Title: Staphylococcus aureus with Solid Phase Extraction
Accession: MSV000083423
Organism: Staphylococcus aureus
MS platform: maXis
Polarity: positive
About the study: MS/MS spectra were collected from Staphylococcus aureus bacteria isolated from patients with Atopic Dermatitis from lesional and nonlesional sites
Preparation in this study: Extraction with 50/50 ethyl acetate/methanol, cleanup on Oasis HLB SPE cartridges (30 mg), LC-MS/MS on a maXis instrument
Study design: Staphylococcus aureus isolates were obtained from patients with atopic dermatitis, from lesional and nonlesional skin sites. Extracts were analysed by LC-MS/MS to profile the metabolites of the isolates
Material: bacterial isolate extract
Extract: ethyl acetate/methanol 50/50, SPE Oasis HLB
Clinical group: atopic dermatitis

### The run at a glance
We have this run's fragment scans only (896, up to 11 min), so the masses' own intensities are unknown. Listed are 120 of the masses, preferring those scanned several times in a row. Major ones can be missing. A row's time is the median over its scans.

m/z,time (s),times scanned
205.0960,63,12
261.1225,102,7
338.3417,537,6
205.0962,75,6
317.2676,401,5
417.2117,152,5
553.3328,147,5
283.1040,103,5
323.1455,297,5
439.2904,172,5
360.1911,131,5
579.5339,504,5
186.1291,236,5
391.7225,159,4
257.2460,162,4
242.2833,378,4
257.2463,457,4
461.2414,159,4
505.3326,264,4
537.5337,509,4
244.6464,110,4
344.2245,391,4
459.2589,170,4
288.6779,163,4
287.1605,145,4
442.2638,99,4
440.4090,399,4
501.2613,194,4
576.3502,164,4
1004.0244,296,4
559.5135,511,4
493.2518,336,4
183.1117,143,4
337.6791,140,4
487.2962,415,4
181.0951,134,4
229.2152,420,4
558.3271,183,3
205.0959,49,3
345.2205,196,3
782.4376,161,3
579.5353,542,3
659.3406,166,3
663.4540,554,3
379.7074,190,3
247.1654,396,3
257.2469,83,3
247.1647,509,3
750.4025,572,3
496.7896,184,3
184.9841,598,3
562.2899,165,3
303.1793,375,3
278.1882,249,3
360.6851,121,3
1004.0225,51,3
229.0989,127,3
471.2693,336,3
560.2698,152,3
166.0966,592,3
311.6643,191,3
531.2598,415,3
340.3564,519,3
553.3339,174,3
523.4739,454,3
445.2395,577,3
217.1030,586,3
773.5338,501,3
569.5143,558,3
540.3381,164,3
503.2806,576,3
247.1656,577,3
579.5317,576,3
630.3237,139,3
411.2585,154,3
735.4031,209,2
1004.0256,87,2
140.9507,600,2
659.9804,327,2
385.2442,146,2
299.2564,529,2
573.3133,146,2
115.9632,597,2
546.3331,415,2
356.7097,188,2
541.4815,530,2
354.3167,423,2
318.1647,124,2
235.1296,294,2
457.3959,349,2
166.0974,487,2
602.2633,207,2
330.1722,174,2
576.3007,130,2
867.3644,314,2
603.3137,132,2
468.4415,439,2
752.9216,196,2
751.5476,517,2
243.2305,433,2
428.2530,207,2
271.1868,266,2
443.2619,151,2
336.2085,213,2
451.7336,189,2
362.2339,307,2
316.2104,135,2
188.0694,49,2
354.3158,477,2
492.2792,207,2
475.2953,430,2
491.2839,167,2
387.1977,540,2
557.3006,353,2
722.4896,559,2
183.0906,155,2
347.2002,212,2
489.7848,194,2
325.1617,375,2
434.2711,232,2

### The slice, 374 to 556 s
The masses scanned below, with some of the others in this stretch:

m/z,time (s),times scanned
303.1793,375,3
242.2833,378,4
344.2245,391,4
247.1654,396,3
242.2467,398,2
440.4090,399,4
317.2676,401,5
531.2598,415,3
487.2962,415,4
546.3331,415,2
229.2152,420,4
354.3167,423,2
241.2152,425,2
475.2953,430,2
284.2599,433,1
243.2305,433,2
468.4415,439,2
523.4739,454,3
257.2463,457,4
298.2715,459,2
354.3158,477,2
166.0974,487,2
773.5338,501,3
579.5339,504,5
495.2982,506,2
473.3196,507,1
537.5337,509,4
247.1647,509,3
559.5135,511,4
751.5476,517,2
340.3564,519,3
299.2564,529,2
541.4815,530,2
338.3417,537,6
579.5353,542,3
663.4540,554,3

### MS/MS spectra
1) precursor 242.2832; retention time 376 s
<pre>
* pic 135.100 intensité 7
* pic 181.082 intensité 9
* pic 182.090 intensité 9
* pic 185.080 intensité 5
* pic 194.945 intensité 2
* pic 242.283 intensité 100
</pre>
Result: Best ion formula, uncertain: C16H36N+.

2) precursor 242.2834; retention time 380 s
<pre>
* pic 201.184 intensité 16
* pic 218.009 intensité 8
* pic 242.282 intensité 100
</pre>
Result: The ion is C16H36N+. This scan alone may not settle the call.

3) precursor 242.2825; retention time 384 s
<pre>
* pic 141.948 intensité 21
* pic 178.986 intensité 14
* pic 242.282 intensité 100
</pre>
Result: Best ion formula, uncertain: C16H36N+. This scan alone may not settle the call.

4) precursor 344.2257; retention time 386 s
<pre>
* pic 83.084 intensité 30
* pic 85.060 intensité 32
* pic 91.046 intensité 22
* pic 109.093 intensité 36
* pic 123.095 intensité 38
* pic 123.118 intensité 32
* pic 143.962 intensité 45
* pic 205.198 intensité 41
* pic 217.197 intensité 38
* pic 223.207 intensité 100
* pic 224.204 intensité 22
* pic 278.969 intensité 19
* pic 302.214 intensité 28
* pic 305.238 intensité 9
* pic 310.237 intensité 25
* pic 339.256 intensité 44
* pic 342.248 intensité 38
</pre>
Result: Precursor loses H2S to 310.237, C2H2O to 302.214. Low-mass fragments fit 123.118 C9H15+, 83.084 C6H11+.

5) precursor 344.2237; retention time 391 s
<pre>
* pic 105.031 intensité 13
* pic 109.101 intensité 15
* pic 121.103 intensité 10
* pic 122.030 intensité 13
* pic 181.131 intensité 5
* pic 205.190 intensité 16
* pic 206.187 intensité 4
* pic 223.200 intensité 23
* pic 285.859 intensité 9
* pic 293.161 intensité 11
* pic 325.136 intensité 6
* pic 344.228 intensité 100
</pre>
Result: Best ion formula, uncertain: C18H34NO3S+.

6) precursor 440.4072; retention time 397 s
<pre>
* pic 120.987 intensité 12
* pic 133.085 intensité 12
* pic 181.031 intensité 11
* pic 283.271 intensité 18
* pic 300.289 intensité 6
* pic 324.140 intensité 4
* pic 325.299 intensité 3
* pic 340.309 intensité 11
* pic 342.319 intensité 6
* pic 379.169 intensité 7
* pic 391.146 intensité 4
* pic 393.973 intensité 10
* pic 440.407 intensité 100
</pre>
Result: The ion is C27H54NO3+. This scan alone may not settle the call.

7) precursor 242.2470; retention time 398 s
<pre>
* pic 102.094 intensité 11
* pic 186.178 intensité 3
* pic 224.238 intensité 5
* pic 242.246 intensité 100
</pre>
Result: Best ion formula, uncertain: C15H32NO+.

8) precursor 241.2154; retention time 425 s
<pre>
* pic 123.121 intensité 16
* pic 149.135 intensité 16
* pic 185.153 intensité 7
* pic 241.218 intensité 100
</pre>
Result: Best ion formula, uncertain: C15H29O2+.

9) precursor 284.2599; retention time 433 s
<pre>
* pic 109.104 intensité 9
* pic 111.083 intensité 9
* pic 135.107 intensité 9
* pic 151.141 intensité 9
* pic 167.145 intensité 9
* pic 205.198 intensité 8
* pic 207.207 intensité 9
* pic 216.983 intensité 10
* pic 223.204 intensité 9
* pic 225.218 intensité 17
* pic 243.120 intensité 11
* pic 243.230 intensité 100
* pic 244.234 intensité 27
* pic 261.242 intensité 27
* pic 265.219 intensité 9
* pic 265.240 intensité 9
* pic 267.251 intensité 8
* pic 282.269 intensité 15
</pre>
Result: Best ion formula, uncertain: C17H34NO2+. This scan alone may not settle the call. (p = 0.86).
Peak assignments: 223.204 C15H27O+; 225.218 C15H29O+; 243.230 C15H31O2+

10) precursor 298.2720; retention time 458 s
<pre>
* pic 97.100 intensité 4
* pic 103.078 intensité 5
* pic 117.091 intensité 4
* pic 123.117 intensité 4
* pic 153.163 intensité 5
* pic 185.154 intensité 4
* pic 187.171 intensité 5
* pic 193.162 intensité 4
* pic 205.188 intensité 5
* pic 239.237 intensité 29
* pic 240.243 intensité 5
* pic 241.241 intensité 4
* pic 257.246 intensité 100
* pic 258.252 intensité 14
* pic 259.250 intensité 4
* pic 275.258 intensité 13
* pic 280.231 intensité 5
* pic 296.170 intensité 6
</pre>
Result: The ion is C18H36NO2+. (p = 0.95).
Peak assignments: 153.163 C11H21+; 185.154 C11H21O2+; 239.237 C16H31O+; 257.246 C16H33O2+

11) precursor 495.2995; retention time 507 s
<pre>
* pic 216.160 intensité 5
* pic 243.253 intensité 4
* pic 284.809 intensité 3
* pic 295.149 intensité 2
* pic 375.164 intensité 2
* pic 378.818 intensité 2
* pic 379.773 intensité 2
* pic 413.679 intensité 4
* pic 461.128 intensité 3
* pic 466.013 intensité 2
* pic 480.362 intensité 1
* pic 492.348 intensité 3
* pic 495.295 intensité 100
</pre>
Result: The ion is C29H45NaO3P+. This ion alone may not settle the call.

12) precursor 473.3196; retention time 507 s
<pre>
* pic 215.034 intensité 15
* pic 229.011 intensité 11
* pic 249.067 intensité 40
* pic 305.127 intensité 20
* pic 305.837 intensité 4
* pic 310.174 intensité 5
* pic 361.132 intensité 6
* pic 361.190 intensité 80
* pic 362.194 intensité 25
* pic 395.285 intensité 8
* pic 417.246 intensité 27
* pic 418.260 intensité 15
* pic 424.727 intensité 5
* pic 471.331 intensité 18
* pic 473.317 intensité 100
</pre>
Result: Likely formula C29H45O3P ([M+H]+, ion C29H46O3P+). (p = 0.88). Class: Benzene and substituted derivatives. This scan alone may not settle the call.
Structure candidates for C29H45O3P [M+H]+, most likely first: CC(C)(C)c1ccc(OP(C)(=O)Oc2ccc(C(C)(C)C)cc2C(C)(C)C)c(C(C)(C)C)c1, p=22%; bis(2,4-ditert-butylphenyl) methyl phosphite, COP(Oc1ccc(C(C)(C)C)cc1C(C)(C)C)Oc1ccc(C(C)(C)C)cc1C(C)(C)C, p=12%; Cc1cc(C(C)(C)C)c(OP(O)Oc2ccc(C(C)(C)C)cc2C(C)(C)C)c(C(C)(C)C)c1, p=10%; not listed, p=56%
Peak assignments: 305.127 C17H22O3P+; 361.190 C21H30O3P+; 473.317 precursor

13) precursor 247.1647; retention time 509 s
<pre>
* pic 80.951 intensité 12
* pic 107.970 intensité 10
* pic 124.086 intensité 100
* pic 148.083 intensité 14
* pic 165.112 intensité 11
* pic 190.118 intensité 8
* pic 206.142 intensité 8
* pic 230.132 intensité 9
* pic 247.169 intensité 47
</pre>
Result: Best ion formula, uncertain: C12H19N6+. This scan alone may not settle the call. (p = 0.90).
Peak assignments: 124.086 C6H10N3+; 165.112 C8H13N4+; 247.169 precursor

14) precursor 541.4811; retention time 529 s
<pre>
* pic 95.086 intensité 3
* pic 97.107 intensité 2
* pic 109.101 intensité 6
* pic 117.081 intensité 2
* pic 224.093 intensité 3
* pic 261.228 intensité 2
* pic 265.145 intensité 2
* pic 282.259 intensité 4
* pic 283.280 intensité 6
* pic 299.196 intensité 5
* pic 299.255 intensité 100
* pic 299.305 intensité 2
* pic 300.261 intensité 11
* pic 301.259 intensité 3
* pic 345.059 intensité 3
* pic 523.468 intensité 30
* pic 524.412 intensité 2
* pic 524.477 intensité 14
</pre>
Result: Likely formula C33H64O5 ([M+H]+, ion C33H65O5+). (p = 0.97). Class: Glycerolipids.
Peak assignments: 109.101 C8H13+; 299.255 C18H35O3+; 523.468 C33H63O4+

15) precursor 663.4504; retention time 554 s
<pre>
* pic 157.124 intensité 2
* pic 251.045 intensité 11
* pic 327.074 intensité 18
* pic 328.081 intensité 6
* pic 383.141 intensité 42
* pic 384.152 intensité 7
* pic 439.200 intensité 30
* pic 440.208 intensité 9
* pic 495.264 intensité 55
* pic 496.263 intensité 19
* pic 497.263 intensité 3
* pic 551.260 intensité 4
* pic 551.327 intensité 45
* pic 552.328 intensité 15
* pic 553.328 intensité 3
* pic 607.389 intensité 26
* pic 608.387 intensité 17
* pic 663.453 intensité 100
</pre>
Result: Formula C42H63O4P, ion [M+H]+. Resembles Tris(2,4-di-tert-butylphenyl)phosphate (CC(C)(C)c1ccc(OP(=O)(Oc2ccc(C(C)(C)C)cc2C(C)(C)C)Oc2ccc(C(C)(C)C)cc2C(C)(C)C)c(C(C)(C)C)c1) but not peak for peak; possibly an isomer.
Peak assignments: 327.074 C18H16O4P+; 383.141 C22H24O4P+; 439.200 C26H32O4P+; 495.264 C30H40O4P+; 551.327 C34H48O4P+; 607.389 C38H56O4P+; 663.453 precursor

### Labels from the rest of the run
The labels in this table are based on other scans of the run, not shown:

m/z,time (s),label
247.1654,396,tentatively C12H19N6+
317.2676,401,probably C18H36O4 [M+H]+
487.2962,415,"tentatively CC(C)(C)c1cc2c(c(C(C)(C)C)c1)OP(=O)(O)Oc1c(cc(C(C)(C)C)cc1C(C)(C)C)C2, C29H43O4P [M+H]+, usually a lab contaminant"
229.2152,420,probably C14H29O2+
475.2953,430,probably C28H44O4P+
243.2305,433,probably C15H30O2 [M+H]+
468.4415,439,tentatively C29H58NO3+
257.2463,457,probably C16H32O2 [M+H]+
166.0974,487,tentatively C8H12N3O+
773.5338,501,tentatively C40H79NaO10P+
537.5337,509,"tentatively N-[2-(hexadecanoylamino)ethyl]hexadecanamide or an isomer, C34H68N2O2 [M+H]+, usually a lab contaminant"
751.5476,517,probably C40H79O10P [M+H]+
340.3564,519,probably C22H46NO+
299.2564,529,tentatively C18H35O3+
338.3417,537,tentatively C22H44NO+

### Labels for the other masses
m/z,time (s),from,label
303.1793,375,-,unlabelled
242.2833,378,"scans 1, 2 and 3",tentatively C16H36N+
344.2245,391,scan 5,tentatively C18H34NO3S+
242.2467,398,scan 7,tentatively C15H32NO+
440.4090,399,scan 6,probably C27H54NO3+
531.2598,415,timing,"probably [M+2Na-H]+ of the molecule that gives 487.2962 (C29H43O4P), usually a lab contaminant"
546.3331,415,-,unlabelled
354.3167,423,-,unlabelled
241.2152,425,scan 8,tentatively C15H29O2+
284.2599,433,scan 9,tentatively C17H34NO2+
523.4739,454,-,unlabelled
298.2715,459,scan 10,C18H36NO2+
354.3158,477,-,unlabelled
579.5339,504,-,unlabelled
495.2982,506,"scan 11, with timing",probably [M+Na]+ of the molecule that gives 473.3196 (C29H45O3P)
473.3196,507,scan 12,probably C29H45O3P [M+H]+
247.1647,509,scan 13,tentatively C12H19N6+
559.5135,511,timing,"probably [M+Na]+ of the molecule that gives 537.5337 (tentatively N-[2-(hexadecanoylamino)ethyl]hexadecanamide or an isomer), usually a lab contaminant"
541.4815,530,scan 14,probably C33H64O5 [M+H]+
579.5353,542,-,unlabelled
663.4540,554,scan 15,"tentatively Tris(2,4-di-tert-butylphenyl)phosphate or an isomer, C42H63O4P [M+H]+, usually a lab contaminant"

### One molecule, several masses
- At 415 s, 2 masses probably come from one molecule, tentatively CC(C)(C)c1cc2c(c(C(C)(C)C)c1)OP(=O)(O)Oc1c(cc(C(C)(C)C)cc1C(C)(C)C)C2 (C29H43O4P), usually a lab contaminant: 487.2962 [M+H]+ and 531.2598 [M+2Na-H]+.
- At 507 s, 2 masses probably come from one molecule, C29H45O3P: 473.3196 [M+H]+ and 495.2982 [M+Na]+.
- At 509 s, 2 masses probably come from one molecule, tentatively N-[2-(hexadecanoylamino)ethyl]hexadecanamide or an isomer (C34H68N2O2), usually a lab contaminant: 537.5337 [M+H]+ and 559.5135 [M+Na]+.